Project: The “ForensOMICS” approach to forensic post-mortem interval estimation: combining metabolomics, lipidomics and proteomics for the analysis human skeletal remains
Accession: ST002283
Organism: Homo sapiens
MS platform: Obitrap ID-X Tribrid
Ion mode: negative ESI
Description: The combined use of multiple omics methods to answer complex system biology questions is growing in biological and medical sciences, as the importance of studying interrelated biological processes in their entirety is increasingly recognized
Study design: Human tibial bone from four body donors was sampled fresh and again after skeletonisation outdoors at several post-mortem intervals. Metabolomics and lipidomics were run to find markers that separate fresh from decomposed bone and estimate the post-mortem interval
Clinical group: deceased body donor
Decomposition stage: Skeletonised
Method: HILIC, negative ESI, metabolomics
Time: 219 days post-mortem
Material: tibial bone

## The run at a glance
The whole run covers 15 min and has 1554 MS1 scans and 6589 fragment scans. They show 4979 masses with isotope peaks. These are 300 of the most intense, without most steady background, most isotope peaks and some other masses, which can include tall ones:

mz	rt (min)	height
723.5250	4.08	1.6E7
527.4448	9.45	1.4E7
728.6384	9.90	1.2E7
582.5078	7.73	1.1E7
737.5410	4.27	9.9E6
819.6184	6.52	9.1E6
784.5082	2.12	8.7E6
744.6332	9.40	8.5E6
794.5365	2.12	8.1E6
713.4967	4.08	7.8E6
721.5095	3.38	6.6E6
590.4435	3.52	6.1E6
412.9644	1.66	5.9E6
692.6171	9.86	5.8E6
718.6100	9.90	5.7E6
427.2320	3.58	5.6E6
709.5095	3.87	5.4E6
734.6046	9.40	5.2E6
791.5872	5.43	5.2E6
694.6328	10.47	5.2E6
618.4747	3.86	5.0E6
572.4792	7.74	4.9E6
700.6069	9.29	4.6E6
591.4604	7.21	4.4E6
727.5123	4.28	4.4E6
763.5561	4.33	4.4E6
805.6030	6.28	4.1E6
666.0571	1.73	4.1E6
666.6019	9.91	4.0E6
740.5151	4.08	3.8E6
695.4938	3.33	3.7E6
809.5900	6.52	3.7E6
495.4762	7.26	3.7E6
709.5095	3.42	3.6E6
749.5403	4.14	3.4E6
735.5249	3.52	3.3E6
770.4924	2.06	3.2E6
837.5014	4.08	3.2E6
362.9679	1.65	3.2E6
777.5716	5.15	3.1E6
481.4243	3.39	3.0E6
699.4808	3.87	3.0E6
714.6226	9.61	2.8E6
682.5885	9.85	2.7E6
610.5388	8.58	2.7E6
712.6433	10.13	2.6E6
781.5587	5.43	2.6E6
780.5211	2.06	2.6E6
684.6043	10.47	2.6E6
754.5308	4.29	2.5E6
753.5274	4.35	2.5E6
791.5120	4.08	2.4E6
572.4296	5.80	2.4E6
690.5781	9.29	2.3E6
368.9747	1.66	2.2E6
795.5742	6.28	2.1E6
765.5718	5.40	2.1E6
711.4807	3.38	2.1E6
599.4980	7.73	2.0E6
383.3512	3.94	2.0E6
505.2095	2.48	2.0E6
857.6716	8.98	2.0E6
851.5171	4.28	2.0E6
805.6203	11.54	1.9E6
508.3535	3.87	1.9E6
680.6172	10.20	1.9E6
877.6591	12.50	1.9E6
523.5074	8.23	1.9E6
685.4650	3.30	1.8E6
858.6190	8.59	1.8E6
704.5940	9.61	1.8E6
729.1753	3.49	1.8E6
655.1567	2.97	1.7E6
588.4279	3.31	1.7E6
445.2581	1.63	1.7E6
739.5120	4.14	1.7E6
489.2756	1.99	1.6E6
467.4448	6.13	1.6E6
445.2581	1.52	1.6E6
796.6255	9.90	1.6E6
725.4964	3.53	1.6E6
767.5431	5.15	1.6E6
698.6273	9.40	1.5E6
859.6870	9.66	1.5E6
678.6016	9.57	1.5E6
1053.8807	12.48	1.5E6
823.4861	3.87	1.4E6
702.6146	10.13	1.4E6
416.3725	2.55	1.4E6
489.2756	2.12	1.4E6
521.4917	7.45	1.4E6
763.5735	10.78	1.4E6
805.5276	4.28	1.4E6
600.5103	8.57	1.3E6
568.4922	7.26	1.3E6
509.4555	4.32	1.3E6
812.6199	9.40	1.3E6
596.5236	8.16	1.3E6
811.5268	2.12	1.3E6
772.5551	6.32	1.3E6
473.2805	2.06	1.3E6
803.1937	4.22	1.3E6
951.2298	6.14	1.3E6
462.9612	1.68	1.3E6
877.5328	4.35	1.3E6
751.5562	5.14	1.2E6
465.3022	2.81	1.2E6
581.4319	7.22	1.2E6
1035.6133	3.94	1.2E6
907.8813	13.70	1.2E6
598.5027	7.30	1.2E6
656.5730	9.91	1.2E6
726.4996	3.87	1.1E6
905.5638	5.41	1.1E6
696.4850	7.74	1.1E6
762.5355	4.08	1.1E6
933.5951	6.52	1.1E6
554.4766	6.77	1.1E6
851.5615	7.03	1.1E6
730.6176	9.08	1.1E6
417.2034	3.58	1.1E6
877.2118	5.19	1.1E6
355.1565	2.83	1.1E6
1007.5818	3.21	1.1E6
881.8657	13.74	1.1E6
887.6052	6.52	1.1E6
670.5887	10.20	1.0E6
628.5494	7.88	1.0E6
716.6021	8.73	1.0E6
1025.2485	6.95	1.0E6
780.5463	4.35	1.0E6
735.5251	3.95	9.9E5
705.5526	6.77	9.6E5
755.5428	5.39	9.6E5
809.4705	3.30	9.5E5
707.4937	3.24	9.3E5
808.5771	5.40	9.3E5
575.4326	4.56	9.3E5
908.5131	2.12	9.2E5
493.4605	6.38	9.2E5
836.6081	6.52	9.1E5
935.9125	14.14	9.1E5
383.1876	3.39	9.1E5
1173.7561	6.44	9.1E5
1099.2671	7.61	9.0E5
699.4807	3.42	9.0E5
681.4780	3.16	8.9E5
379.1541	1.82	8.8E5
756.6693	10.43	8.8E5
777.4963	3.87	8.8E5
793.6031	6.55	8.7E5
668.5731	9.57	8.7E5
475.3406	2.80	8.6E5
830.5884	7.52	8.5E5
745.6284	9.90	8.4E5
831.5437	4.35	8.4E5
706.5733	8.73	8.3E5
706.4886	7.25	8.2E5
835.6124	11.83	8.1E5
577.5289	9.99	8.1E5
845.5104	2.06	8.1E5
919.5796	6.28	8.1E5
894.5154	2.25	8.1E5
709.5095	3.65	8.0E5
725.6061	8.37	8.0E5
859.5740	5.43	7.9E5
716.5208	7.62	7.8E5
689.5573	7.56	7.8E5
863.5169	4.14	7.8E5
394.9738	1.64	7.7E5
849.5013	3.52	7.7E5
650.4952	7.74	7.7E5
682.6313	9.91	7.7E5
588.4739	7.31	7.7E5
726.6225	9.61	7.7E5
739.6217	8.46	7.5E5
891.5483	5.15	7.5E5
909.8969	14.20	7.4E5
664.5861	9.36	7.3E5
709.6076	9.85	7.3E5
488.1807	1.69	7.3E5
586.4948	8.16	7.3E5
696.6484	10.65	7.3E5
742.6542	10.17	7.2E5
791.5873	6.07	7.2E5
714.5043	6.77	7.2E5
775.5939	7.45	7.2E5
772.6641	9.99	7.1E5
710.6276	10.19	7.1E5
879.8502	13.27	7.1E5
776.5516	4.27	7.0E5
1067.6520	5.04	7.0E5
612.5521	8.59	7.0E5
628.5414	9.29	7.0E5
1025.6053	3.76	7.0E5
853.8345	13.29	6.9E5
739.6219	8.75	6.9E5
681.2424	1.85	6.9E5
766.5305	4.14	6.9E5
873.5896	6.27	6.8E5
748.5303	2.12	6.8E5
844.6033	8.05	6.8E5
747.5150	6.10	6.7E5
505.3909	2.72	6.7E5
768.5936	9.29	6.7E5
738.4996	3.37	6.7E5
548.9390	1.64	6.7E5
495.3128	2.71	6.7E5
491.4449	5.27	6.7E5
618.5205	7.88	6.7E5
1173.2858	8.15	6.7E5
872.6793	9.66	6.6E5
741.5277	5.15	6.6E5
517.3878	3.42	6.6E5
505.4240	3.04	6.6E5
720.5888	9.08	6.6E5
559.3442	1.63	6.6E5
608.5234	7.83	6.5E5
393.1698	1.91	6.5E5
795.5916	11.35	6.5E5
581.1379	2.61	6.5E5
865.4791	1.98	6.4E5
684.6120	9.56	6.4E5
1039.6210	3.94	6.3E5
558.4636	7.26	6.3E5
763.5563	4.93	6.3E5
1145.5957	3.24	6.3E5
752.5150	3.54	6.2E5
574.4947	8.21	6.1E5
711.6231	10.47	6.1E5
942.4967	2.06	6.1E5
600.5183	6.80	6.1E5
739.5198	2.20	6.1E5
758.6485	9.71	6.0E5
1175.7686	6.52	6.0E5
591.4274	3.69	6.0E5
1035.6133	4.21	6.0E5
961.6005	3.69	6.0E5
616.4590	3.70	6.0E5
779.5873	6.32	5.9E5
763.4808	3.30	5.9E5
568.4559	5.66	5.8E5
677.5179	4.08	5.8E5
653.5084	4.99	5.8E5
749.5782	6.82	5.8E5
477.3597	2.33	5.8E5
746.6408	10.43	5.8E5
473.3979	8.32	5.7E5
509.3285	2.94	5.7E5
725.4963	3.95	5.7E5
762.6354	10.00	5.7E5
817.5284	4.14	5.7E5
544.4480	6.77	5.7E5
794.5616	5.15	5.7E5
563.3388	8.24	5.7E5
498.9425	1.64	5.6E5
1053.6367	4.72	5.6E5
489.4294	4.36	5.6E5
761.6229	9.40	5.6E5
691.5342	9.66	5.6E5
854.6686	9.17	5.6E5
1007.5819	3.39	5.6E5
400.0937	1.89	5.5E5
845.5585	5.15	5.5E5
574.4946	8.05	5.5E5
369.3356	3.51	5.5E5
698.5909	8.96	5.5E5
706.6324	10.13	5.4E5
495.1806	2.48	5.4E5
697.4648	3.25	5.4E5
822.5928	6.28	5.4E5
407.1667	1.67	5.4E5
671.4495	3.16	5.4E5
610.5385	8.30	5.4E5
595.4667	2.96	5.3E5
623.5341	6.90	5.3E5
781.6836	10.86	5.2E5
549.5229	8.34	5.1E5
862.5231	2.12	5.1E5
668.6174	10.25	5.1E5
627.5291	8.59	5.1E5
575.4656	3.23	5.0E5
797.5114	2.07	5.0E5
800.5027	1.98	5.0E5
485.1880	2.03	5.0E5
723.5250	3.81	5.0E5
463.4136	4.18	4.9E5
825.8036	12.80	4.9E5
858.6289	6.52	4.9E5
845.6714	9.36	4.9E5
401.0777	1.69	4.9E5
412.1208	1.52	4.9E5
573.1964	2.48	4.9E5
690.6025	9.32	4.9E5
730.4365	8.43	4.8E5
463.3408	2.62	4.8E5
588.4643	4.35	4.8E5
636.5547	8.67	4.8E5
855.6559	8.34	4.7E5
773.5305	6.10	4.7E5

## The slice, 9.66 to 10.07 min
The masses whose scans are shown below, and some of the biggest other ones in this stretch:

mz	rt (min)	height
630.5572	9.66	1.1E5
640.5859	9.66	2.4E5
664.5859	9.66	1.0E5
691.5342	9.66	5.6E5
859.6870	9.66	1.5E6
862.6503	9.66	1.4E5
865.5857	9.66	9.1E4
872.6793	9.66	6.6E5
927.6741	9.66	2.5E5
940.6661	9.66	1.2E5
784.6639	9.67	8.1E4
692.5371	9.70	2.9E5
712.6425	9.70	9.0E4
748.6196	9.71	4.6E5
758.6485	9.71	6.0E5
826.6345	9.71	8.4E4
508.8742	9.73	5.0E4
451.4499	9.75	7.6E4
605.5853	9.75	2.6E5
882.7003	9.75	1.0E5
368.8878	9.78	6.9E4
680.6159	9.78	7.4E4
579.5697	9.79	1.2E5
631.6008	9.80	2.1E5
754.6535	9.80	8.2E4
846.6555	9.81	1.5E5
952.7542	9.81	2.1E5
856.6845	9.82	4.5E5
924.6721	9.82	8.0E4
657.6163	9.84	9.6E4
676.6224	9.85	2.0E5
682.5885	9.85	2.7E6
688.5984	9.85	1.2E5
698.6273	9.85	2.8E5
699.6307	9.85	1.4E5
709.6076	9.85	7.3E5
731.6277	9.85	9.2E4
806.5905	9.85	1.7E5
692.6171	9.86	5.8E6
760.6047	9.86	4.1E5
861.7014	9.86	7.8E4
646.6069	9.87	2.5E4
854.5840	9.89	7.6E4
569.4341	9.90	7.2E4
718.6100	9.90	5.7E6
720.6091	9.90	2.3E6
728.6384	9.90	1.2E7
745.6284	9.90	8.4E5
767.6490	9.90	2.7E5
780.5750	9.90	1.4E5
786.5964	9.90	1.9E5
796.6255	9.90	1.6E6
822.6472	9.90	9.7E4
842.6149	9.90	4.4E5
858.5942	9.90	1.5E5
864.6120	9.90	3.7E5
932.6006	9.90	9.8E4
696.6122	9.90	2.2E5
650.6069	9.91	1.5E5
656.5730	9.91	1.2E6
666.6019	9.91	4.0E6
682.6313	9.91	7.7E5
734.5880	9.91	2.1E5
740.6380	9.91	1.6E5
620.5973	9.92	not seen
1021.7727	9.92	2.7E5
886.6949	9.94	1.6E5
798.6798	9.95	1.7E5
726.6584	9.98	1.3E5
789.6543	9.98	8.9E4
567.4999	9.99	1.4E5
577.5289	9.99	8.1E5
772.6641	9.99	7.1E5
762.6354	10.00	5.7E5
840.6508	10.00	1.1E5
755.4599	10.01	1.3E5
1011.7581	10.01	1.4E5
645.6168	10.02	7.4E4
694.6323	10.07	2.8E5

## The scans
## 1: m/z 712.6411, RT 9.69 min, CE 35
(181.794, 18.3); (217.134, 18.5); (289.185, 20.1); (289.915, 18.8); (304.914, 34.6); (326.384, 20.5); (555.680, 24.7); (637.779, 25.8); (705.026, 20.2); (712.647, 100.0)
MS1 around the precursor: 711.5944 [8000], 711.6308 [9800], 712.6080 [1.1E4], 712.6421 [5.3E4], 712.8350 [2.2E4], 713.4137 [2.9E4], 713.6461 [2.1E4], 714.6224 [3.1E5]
Tentative composition C43H86NO6-. A better scan would help confirm this. Some main peaks are unassigned, so the spectrum may be mixed.

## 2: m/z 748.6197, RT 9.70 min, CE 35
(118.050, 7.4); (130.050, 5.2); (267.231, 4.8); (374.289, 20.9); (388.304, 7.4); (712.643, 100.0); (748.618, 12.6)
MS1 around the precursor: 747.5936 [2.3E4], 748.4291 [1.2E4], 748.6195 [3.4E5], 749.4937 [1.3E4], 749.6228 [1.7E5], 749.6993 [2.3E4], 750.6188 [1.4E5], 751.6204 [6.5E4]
Appears at about the same time as scan 1, and the two masses fit one molecule, C43H87NO6, as [M-H]- there and [M+Cl]- here. Tentatively the lipid Cer 43:0;O5 (C43H87NO6, [M+Cl]-).
Annotated peaks:
748.618 = C43H87ClNO6- (precursor)
712.643 = C43H86NO6-
388.304 = C21H42NO5-
374.289 = C20H40NO5-
267.231 = C17H31O2-
130.050 = C5H8NO3-
118.050 = C4H8NO3-

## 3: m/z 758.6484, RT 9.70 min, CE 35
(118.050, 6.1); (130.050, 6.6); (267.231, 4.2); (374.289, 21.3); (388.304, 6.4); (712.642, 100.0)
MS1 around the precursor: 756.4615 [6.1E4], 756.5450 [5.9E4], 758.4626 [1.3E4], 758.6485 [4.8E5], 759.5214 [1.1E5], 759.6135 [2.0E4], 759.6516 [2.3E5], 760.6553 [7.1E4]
Appears at about the same time as scan 2, and together they fit one molecule, C43H87NO6, as [M+Cl]- there and [M+HCOO]- here. So this ion is probably C44H88NO8-.
Annotated peaks:
712.642 = C43H86NO6-
388.304 = C21H42NO5-
374.289 = C20H40NO5-
267.231 = C17H31O2-
130.050 = C5H8NO3-
118.050 = C4H8NO3-

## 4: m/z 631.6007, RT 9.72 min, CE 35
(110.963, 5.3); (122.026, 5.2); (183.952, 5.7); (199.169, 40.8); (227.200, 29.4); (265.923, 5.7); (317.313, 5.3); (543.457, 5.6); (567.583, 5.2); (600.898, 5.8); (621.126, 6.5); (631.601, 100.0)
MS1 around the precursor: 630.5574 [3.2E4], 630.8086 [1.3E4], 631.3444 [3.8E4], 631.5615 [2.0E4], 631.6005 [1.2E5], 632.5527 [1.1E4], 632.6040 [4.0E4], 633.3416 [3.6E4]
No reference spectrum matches. Formula candidates: C42H79O3- 0.67; C37H79N2O5- 0.17. The first would be C42H80O3 as [M-H]-. Under C42H79O3-: fragment formulas: 567.583 C41H75-, 227.200 C14H27O2-, 199.169 C12H23O2-. Losses from the precursor: CH2O2 + H2O to 567.583.

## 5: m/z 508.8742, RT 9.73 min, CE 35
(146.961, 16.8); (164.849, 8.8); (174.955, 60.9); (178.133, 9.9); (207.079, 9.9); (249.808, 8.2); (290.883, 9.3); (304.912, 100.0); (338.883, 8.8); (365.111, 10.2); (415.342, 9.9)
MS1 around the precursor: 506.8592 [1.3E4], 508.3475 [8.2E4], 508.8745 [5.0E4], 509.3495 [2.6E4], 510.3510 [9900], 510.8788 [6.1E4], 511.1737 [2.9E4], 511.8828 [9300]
Likely inorganic or metal-containing ion. The spectrum may be mixed.

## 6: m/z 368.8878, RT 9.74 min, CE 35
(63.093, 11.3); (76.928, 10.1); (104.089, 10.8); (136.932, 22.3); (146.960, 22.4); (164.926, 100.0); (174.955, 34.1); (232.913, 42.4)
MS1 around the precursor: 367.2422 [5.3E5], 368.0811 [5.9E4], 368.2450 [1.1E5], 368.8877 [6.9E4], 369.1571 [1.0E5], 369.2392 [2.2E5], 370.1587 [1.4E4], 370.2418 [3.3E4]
Likely inorganic or metal-containing ion. The spectrum may be mixed.

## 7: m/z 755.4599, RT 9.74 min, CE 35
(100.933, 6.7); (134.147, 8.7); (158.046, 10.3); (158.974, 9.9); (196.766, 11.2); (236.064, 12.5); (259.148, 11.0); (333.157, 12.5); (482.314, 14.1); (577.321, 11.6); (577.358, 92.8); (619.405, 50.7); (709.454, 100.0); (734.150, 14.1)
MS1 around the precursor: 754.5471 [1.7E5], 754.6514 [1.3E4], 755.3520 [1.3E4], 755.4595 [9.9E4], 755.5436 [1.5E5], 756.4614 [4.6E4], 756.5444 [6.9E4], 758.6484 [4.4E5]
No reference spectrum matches. Formula candidates: C46H63N2O7- 0.11. Losses from the precursor: CH2O2 to 709.454. The spectrum may be mixed.

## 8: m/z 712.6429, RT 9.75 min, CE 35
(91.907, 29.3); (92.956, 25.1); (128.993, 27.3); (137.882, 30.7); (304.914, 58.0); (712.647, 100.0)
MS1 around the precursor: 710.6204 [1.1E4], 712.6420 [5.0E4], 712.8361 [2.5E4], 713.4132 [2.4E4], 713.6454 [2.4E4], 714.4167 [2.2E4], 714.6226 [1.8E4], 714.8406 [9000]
Appears at about the same time as scan 2, and the two masses fit one molecule, C43H87NO6, as [M+Cl]- there and [M-H]- here. The ion is then C43H86NO6-.

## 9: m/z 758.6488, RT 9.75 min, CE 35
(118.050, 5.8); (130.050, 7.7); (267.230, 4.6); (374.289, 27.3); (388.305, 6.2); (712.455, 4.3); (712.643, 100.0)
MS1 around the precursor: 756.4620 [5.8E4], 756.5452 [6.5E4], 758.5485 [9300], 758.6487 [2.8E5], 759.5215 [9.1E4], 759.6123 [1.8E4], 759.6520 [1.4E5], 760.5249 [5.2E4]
Appears at about the same time as scan 2, and together they fit one molecule, C43H87NO6, as [M+Cl]- there and [M+HCOO]- here. The ion is then C44H88NO8-.
Annotated peaks:
712.643 = C43H86NO6-
388.305 = C21H42NO5-
374.289 = C20H40NO5-
267.230 = C17H31O2-
130.050 = C5H8NO3-
118.050 = C4H8NO3-

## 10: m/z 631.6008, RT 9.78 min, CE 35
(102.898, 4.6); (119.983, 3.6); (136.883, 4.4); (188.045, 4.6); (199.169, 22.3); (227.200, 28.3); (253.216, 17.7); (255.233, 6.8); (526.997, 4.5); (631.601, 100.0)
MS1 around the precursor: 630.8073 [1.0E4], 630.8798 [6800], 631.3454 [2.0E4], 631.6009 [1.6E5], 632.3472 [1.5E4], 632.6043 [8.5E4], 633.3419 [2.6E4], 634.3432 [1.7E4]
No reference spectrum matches. Formula candidates: C42H79O3- 0.79; C37H79N2O5- 0.09. The first would be C42H80O3 as [M-H]-. Under C42H79O3-: assigned ions: 255.233 C16H31O2-, 253.216 C16H29O2-, 227.200 C14H27O2-, 199.169 C12H23O2-.

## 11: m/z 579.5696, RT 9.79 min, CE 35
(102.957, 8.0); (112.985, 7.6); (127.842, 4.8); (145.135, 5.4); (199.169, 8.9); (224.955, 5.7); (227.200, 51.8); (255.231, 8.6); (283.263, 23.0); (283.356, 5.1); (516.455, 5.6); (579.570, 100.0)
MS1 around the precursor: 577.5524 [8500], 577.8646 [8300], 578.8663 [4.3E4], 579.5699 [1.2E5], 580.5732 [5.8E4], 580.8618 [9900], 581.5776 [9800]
C38H75O3-; most likely C38H76O3 as [M-H]-. No structure assigned. Class: Fatty Acyls.
Structure candidates for C38H76O3 [M-H]-, most likely first:
20-hydroxyicosyl octadecanoate, CCCCCCCCCCCCCCCCCC(=O)OCCCCCCCCCCCCCCCCCCCCO, p=4%
12-hydroxyoctadecyl icosanoate, CCCCCCCCCCCCCCCCCCCC(=O)OCCCCCCCCCCCC(O)CCCCCC, p=4%
CCCCCCCCCCCC(=O)OCCCCCCCCCCCCCCCCCC(O)CCCCCCCC (in silico), p=4%
CCCCCCCCCCCCCC(=O)OCCCCCCCCCCCCCCCCCCCCCCCCO (in silico), p=4%
something else, p=84%
Annotated peaks:
579.570 = C38H75O3- (precursor)
283.263 = C18H35O2-
255.231 = C16H31O2-
227.200 = C14H27O2-
199.169 = C12H23O2-

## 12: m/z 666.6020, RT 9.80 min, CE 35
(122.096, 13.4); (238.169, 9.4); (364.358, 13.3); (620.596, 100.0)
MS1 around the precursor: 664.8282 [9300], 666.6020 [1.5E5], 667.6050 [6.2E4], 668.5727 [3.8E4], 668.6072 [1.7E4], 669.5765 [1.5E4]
Ion formula C41H80NO5-; adduct and structure open. Class: Sphingolipids.
Annotated peaks:
620.596 = C40H78NO3-
364.358 = C24H46NO-
122.096 = C8H12N-

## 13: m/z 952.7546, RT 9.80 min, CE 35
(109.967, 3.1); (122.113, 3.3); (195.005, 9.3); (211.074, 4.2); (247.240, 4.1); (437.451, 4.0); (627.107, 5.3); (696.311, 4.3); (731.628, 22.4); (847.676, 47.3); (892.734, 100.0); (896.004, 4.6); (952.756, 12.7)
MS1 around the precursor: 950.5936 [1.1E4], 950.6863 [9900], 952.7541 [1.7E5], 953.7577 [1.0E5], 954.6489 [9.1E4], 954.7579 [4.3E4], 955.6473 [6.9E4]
Tentative composition C63H99O6-. The selected precursor is its M+1 isotope peak.

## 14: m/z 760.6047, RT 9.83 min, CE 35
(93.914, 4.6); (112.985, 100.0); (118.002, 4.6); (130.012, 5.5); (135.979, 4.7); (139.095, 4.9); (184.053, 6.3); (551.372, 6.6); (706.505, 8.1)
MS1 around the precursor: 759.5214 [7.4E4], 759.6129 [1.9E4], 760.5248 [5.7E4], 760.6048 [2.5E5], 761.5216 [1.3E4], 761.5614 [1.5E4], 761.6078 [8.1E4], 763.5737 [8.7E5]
Ion formula C44H83NNaO7-; adduct and structure open. This ion alone may not settle the call.
Annotated peaks:
130.012 = C2H5NNaO4-
112.985 = C2H2NaO4-

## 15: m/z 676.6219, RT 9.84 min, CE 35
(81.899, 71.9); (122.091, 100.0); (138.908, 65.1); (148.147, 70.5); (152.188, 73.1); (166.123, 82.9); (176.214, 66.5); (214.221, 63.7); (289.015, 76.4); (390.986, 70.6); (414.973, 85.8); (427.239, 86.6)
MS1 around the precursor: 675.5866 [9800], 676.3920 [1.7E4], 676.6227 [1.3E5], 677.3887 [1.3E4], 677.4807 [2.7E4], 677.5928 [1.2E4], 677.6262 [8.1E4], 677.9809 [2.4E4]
Tentative composition C43H82NO4-. A better scan would help confirm this. Some main peaks are unassigned, so the spectrum may be mixed.

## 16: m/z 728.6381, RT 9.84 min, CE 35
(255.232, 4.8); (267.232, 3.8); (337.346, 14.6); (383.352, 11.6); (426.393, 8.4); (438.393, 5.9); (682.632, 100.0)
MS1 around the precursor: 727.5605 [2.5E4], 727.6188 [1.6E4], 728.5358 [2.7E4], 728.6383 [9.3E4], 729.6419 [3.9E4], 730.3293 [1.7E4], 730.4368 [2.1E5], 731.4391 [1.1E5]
Ion formula C43H86NO7-; adduct and structure open. Class: Sphingolipids.
Annotated peaks:
682.632 = C42H84NO5-
438.393 = C27H52NO3-
426.393 = C26H52NO3-
383.352 = C24H47O3-
337.346 = C23H45O-
255.232 = C16H31O2-

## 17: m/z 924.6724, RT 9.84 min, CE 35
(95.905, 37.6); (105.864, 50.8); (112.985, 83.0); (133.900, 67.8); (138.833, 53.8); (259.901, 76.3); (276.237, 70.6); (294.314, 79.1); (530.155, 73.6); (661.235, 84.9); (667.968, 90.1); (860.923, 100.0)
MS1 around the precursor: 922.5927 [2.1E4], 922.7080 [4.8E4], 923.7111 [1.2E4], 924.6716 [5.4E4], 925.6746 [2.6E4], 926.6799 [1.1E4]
Tentative composition C50H95NNaO12-. This ion alone may not settle the call. Some main peaks are unassigned, so the spectrum may be mixed.

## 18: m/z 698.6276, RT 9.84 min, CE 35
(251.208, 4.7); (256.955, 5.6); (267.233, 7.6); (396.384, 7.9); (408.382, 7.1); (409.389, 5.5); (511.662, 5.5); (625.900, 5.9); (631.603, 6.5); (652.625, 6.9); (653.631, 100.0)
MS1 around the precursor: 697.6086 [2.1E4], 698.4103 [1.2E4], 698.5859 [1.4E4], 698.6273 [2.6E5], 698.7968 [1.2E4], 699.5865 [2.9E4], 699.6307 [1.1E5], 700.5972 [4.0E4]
Tentative composition C42H84NO6-.
Annotated peaks:
652.625 = C41H82NO4-
408.382 = C26H50NO2-
396.384 = C25H50NO2-
267.233 = C17H31O2-

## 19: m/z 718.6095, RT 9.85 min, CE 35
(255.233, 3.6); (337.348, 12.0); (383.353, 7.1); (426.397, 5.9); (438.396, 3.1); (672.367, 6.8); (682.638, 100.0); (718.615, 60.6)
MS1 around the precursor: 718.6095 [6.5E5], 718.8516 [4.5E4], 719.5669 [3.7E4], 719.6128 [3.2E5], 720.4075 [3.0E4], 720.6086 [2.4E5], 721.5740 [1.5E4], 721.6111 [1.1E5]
Appears at about the same time as scan 16, and the two masses fit one molecule, C42H85NO5, as [M+HCOO]- there and [M+Cl]- here. The ion is then C42H85ClNO5-.
Annotated peaks:
718.615 = C42H85ClNO5- (precursor)
682.638 = C42H84NO5-
383.353 = C24H47O3-
337.348 = C23H45O-

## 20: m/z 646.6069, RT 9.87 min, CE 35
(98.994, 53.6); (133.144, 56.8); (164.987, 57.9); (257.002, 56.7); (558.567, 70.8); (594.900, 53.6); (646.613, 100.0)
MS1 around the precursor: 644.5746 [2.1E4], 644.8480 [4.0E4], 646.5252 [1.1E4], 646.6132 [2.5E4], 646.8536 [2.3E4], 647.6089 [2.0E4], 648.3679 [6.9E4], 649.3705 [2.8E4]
Tentative composition C42H80NO3-. A better scan would help confirm this. Some main peaks are unassigned, so the spectrum may be mixed. The spectrum may be mixed.

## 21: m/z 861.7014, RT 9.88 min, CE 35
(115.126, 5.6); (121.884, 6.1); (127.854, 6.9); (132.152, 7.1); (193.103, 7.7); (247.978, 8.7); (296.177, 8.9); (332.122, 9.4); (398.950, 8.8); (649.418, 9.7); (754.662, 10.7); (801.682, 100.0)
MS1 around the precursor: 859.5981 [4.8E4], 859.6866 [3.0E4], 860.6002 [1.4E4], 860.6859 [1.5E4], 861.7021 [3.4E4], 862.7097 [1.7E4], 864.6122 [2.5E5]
[M+HCOO]- of SM 42:0;O2, C47H97N2O6P. A better scan would help confirm this.
Annotated peaks:
801.682 = C46H94N2O6P-
193.103 = C15H13-

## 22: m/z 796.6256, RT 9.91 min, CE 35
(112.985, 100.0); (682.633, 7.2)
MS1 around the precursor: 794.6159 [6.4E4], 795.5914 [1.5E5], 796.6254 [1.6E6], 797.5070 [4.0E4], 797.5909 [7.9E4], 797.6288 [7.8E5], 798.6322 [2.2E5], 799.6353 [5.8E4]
Comes out with scan 19, and the two masses fit one molecule, C42H85NO5, as [M+Cl]- there and [M+CF3COO]- here. From this scan alone: Tentative composition C44H87NNaO9-. This ion alone may not settle the call.
Annotated peaks:
682.633 = C42H84NO5-
112.985 = C2H2NaO4-

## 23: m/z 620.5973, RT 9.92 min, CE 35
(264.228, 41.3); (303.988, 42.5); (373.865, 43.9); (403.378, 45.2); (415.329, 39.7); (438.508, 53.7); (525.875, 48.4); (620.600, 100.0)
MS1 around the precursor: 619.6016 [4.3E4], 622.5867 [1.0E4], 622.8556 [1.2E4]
Ion formula C40H78NO3-; adduct and structure open. A better scan would help confirm this. Some main peaks are unassigned, so the spectrum may be mixed.

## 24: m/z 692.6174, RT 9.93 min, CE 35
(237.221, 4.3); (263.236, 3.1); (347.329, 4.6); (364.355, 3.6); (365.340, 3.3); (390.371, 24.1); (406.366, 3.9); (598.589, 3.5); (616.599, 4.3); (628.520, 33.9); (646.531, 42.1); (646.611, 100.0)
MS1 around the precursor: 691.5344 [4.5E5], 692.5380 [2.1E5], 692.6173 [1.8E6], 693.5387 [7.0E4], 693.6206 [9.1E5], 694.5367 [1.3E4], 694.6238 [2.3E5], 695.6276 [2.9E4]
Ion formula C43H82NO5-; adduct and structure open. Class: Sphingolipids.
Annotated peaks:
646.611 = C42H80NO3-
616.599 = C41H78NO2-
390.371 = C26H48NO-
347.329 = C24H43O-
237.221 = C16H29O-

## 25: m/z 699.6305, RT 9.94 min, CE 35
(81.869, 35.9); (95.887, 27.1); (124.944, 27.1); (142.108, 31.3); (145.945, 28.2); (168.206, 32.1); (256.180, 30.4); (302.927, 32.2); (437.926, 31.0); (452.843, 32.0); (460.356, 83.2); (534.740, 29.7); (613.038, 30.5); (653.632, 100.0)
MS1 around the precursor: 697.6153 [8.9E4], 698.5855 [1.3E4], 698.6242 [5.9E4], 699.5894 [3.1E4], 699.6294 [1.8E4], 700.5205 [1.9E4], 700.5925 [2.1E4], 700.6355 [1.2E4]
Tentative composition C42H84NO6-. The selected precursor is its M+1 isotope peak. The spectrum may be mixed.

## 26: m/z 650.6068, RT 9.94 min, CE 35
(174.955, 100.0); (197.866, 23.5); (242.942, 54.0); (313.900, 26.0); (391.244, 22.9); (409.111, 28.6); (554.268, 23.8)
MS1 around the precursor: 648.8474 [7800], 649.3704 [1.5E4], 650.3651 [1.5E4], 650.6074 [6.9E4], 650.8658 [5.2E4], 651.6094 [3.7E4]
Likely inorganic or metal-containing ion.

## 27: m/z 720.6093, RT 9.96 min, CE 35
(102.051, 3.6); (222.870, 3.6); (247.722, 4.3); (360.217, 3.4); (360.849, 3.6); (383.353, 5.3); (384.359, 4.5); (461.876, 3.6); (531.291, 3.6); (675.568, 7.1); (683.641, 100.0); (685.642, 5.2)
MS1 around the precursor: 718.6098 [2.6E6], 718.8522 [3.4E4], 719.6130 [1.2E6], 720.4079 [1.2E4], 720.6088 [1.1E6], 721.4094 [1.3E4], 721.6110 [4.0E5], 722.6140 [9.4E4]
Likely the lipid Cer 42:0;O4 (C42H85NO5, [M+Cl]-). The selected precursor is its M+2 isotope peak.

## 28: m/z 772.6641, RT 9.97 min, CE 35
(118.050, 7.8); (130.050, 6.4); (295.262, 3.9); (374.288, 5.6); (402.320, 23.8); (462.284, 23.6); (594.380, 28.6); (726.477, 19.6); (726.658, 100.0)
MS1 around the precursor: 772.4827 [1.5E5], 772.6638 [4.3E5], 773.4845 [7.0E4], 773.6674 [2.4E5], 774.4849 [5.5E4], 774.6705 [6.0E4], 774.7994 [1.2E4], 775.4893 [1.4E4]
Tentative composition C45H90NO8-. Class: Sphingolipids.
Annotated peaks:
726.658 = C44H88NO6-
402.320 = C22H44NO5-
374.288 = C20H40NO5-
130.050 = C5H8NO3-
118.050 = C4H8NO3-

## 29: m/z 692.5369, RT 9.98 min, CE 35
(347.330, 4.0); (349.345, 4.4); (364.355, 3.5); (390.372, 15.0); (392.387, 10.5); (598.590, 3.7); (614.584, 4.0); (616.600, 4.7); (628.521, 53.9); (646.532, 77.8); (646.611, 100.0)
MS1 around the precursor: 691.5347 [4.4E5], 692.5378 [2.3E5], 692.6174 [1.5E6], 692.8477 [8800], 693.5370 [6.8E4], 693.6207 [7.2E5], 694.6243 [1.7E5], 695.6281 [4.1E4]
Likely inorganic or metal-containing ion. A better scan would help confirm this. The spectrum may be mixed.

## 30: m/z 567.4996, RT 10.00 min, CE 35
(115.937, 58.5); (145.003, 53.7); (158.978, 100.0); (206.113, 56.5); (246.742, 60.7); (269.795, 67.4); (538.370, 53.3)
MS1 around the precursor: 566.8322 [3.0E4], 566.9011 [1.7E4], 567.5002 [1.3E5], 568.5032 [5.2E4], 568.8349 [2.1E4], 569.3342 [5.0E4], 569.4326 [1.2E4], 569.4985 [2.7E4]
Likely inorganic or metal-containing ion.

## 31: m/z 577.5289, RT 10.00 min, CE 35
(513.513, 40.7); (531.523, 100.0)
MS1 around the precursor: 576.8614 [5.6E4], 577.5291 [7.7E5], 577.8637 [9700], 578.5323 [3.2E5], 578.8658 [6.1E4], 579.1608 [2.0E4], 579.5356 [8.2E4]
Likely inorganic or metal-containing ion.

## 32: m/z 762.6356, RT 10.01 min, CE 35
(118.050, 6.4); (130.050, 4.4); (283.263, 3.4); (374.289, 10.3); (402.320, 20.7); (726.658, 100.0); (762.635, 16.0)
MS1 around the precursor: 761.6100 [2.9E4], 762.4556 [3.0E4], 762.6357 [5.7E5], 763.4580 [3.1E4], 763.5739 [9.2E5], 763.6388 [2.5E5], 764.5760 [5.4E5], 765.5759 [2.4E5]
Comes out with scan 28, and the two masses fit one molecule, C44H89NO6, as [M+HCOO]- there and [M+Cl]- here. Tentatively the lipid Cer 44:0;O5 (C44H89NO6, [M+Cl]-).
Annotated peaks:
762.635 = C44H89ClNO6- (precursor)
726.658 = C44H88NO6-
402.320 = C22H44NO5-
374.289 = C20H40NO5-
130.050 = C5H8NO3-
118.050 = C4H8NO3-

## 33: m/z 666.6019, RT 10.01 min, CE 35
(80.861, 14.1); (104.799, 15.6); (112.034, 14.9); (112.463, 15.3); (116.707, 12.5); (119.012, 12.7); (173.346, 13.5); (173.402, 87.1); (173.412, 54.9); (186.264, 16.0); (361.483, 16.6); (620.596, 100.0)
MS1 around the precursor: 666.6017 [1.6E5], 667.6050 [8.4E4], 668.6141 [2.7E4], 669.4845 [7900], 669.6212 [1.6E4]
Ion formula C41H80NO5-; adduct and structure open. Some main peaks are unassigned, so the spectrum may be mixed.

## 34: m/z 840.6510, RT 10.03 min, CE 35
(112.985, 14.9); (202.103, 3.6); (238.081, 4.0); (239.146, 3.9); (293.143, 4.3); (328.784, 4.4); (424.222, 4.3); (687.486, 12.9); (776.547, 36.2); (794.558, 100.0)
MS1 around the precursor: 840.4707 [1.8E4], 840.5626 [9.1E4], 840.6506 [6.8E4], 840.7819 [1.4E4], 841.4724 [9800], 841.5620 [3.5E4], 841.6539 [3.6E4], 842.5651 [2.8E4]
Appears at about the same time as scan 32, and the two masses fit one molecule, C44H89NO6, as [M+Cl]- there and [M+CF3COO]- here. From this scan alone: Tentative composition C46H91NNaO10-. This ion alone may not settle the call. Some main peaks are unassigned, so the spectrum may be mixed. The spectrum may be mixed.

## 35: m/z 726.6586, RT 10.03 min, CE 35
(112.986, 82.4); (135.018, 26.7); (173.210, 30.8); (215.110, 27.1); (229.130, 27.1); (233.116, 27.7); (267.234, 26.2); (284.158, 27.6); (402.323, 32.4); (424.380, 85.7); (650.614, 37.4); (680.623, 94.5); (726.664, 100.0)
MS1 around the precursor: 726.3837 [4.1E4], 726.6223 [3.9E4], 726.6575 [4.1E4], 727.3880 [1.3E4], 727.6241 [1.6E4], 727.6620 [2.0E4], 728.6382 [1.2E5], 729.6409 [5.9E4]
Appears at about the same time as scan 32, and the two masses fit one molecule, C44H89NO6, as [M+Cl]- there and [M-H]- here. Likely the lipid Cer 44:0;O5 (C44H89NO6, [M-H]-). This ion alone may not settle the call. The spectrum may be mixed.
Annotated peaks:
726.664 = C44H88NO6- (precursor)
680.623 = C42H82NO5-
424.380 = C26H50NO3-
402.323 = C22H44NO5-
267.234 = C17H31O2-
233.116 = C14H17O3-

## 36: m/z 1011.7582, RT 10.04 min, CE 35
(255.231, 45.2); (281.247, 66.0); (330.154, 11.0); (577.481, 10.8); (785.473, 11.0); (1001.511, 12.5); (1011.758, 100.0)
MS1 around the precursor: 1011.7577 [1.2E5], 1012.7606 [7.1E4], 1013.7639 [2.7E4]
Tentative composition C58H108O11P-.
Structure candidates for C58H109O11P [M-H]-, most likely first:
CCCCCCCCC=CCCCCCCCC(=O)OCC(COP(=O)(O)OCC(O)COC(=O)CCCCCCCCCCCCCCC)OC(=O)CCCCCCCC=CCCCCCCCC, p=16%
CCCCC=CCCCCCCCC(=O)OC(CO)COP(=O)(O)OCC(COC(=O)CCCCCCCCCCCCCCC)OC(=O)CCCCCCCCCCCC=CCCCCCCCC, p=8%
CCCCCCCCC=CCCCCCCCC(=O)OC(CO)COP(=O)(O)OCC(COC(=O)CCCCCCCCCCCCCCC)OC(=O)CCCCCCCC=CCCCCCCCC, p=7%
CCCCC=CCCCCCCCC(=O)OCC(COP(=O)(O)OCC(CO)OC(=O)CCCCCCCCCCCCCCC)OC(=O)CCCCCCCCCCCC=CCCCCCCCC, p=5%
CCCCC=CCCCCCCCC(=O)OCC(COP(=O)(O)OCC(CO)OC(=O)CCCCCCCC=CCCCCCCCC)OC(=O)CCCCCCCCCCCCCCCCCCC, p=4%
something else, p=60%
Annotated peaks:
1011.758 = C58H108O11P- (precursor)
577.481 = C36H65O5-
281.247 = C18H33O2-
255.231 = C16H31O2-

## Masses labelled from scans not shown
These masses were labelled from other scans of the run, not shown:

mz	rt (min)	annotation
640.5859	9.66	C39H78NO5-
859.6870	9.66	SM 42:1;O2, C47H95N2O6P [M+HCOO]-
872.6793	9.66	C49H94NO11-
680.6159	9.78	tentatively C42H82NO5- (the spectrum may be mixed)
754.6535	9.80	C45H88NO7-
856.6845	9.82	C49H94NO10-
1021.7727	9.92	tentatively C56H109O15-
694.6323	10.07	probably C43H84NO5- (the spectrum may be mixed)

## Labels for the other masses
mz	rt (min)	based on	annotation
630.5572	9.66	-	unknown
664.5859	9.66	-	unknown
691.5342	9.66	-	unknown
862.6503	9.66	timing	probably [M+Cl]- of the molecule that gives 872.6793 (C48H93NO9)
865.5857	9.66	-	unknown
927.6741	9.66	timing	probably [M+HCOO+HCOONa]- of the molecule that gives 859.6870 (SM 42:1;O2)
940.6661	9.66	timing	probably [M+HCOO+HCOONa]- of the molecule that gives 872.6793 (C48H93NO9)
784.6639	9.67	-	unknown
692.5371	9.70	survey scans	probably an isotope peak of 691.5342
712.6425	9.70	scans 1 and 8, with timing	probably [M-H]- of the molecule that gives 748.6196 (tentatively Cer 43:0;O5)
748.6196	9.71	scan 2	tentatively Cer 43:0;O5, C43H87NO6 [M+Cl]-
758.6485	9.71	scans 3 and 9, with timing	probably [M+HCOO]- of the molecule that gives 748.6196 (tentatively Cer 43:0;O5)
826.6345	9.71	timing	probably [M+CF3COO]- of the molecule that gives 748.6196 (tentatively Cer 43:0;O5)
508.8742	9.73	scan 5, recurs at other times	probably an inorganic or metal-containing ion (perhaps background, or a peak's tail)
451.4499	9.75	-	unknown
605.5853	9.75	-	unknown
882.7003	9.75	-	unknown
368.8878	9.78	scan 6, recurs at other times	probably an inorganic or metal-containing ion (perhaps background, or a peak's tail)
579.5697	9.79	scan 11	probably C38H76O3 [M-H]-
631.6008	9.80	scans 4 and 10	unknown
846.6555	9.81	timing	probably [M+Cl]- of the molecule that gives 856.6845 (C48H93NO8)
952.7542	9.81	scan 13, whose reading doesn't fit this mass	unknown
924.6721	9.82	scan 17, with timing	probably [M+HCOO+HCOONa]- of the molecule that gives 856.6845 (C48H93NO8)
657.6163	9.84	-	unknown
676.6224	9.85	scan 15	tentatively C43H82NO4- (the spectrum may be mixed)
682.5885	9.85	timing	probably [M+Cl]- of the molecule that gives 692.6171 (C42H81NO3)
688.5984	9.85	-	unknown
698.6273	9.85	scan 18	tentatively C42H84NO6-
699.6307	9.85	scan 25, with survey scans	probably an isotope peak of 698.6273
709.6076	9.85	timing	probably [M+NO3]- of the molecule that gives 692.6171 (C42H81NO3)
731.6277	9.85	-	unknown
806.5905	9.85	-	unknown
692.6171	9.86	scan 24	C43H82NO5-, which with 682.5885, 709.6076 and 760.6047 fits [M+HCOO]- of C42H81NO3
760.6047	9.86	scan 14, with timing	probably [M+HCOO+HCOONa]- of the molecule that gives 692.6171 (C42H81NO3)
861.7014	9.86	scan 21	likely SM 42:0;O2, C47H97N2O6P [M+HCOO]-
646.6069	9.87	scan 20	tentatively C42H80NO3- (the spectrum may be mixed)
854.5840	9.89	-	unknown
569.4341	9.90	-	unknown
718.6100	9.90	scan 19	probably C42H85NO5 [M+Cl]-
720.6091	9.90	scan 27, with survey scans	probably an isotope peak of 718.6100
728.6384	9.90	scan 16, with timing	probably [M+HCOO]- of the molecule that gives 718.6100 (C42H85NO5)
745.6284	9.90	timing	probably [M+NO3]- of the molecule that gives 718.6100 (C42H85NO5)
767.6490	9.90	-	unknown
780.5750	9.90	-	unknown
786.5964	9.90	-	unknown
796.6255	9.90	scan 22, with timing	tentatively C44H87NNaO9-, though it may just be [M+CF3COO]- of the molecule that gives 718.6100 (C42H85NO5)
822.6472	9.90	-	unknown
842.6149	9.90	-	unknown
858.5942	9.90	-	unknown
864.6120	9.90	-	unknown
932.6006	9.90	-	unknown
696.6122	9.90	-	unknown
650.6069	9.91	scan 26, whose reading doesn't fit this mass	unknown
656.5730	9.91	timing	probably [M+Cl]- of the molecule that gives 666.6019 (C40H79NO3)
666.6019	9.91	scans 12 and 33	C41H80NO5-, which with 656.5730 and 734.5880 fits [M+HCOO]- of C40H79NO3
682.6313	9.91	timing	probably [M-H]- of the molecule that gives 718.6100 (C42H85NO5)
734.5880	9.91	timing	probably [M+HCOO+HCOONa]- of the molecule that gives 666.6019 (C40H79NO3)
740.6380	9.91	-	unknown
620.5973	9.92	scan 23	probably C40H78NO3- (the spectrum may be mixed) (not in the survey scan, so doubtful)
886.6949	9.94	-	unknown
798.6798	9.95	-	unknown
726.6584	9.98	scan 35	likely Cer 44:0;O5, C44H89NO6 [M-H]- (the spectrum may be mixed)
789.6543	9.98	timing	probably [M+NO3]- of the molecule that gives 726.6584 (likely Cer 44:0;O5)
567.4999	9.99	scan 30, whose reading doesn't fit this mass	unknown
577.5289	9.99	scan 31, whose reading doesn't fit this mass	unknown
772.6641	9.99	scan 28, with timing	probably [M+HCOO]- of the molecule that gives 726.6584 (likely Cer 44:0;O5)
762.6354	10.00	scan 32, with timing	probably [M+Cl]- of the molecule that gives 726.6584 (likely Cer 44:0;O5)
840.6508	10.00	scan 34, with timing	tentatively C46H91NNaO10- (the spectrum may be mixed), though it may just be [M+CF3COO]- of the molecule that gives 726.6584 (likely Cer 44:0;O5)
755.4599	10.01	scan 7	unknown
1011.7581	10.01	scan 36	tentatively C58H108O11P-
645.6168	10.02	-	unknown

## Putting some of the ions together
- At 9.66 min, 2 masses probably come from one molecule, SM 42:1;O2 (C47H95N2O6P): 859.6870 [M+HCOO]- and 927.6741 [M+HCOO+HCOONa]-.
- At 9.66 min, 3 masses probably come from one molecule, C48H93NO9: 872.6793 [M+HCOO]-, 862.6503 [M+Cl]- and 940.6661 [M+HCOO+HCOONa]-.
- At 9.71 min, 4 masses probably come from one molecule, tentatively Cer 43:0;O5 (C43H87NO6): 748.6196 [M+Cl]-, 712.6425 [M-H]-, 758.6485 [M+HCOO]- and 826.6345 [M+CF3COO]-.
- At 9.82 min, 3 masses probably come from one molecule, C48H93NO8: 856.6845 [M+HCOO]-, 846.6555 [M+Cl]- and 924.6721 [M+HCOO+HCOONa]-.
- At 9.86 min, 4 masses probably come from one molecule, C42H81NO3: 692.6171 [M+HCOO]-, 682.5885 [M+Cl]-, 709.6076 [M+NO3]- and 760.6047 [M+HCOO+HCOONa]-.
- At 9.90 min, 4 masses probably come from one molecule, C42H85NO5: 718.6100 [M+Cl]-, 682.6313 [M-H]-, 728.6384 [M+HCOO]- and 745.6284 [M+NO3]-.
- At 9.91 min, 3 masses probably come from one molecule, C40H79NO3: 666.6019 [M+HCOO]-, 656.5730 [M+Cl]- and 734.5880 [M+HCOO+HCOONa]-.
- At 9.98 min, 4 masses probably come from one molecule, likely Cer 44:0;O5 (C44H89NO6): 726.6584 [M-H]-, 772.6641 [M+HCOO]-, 762.6354 [M+Cl]- and 789.6543 [M+NO3]-.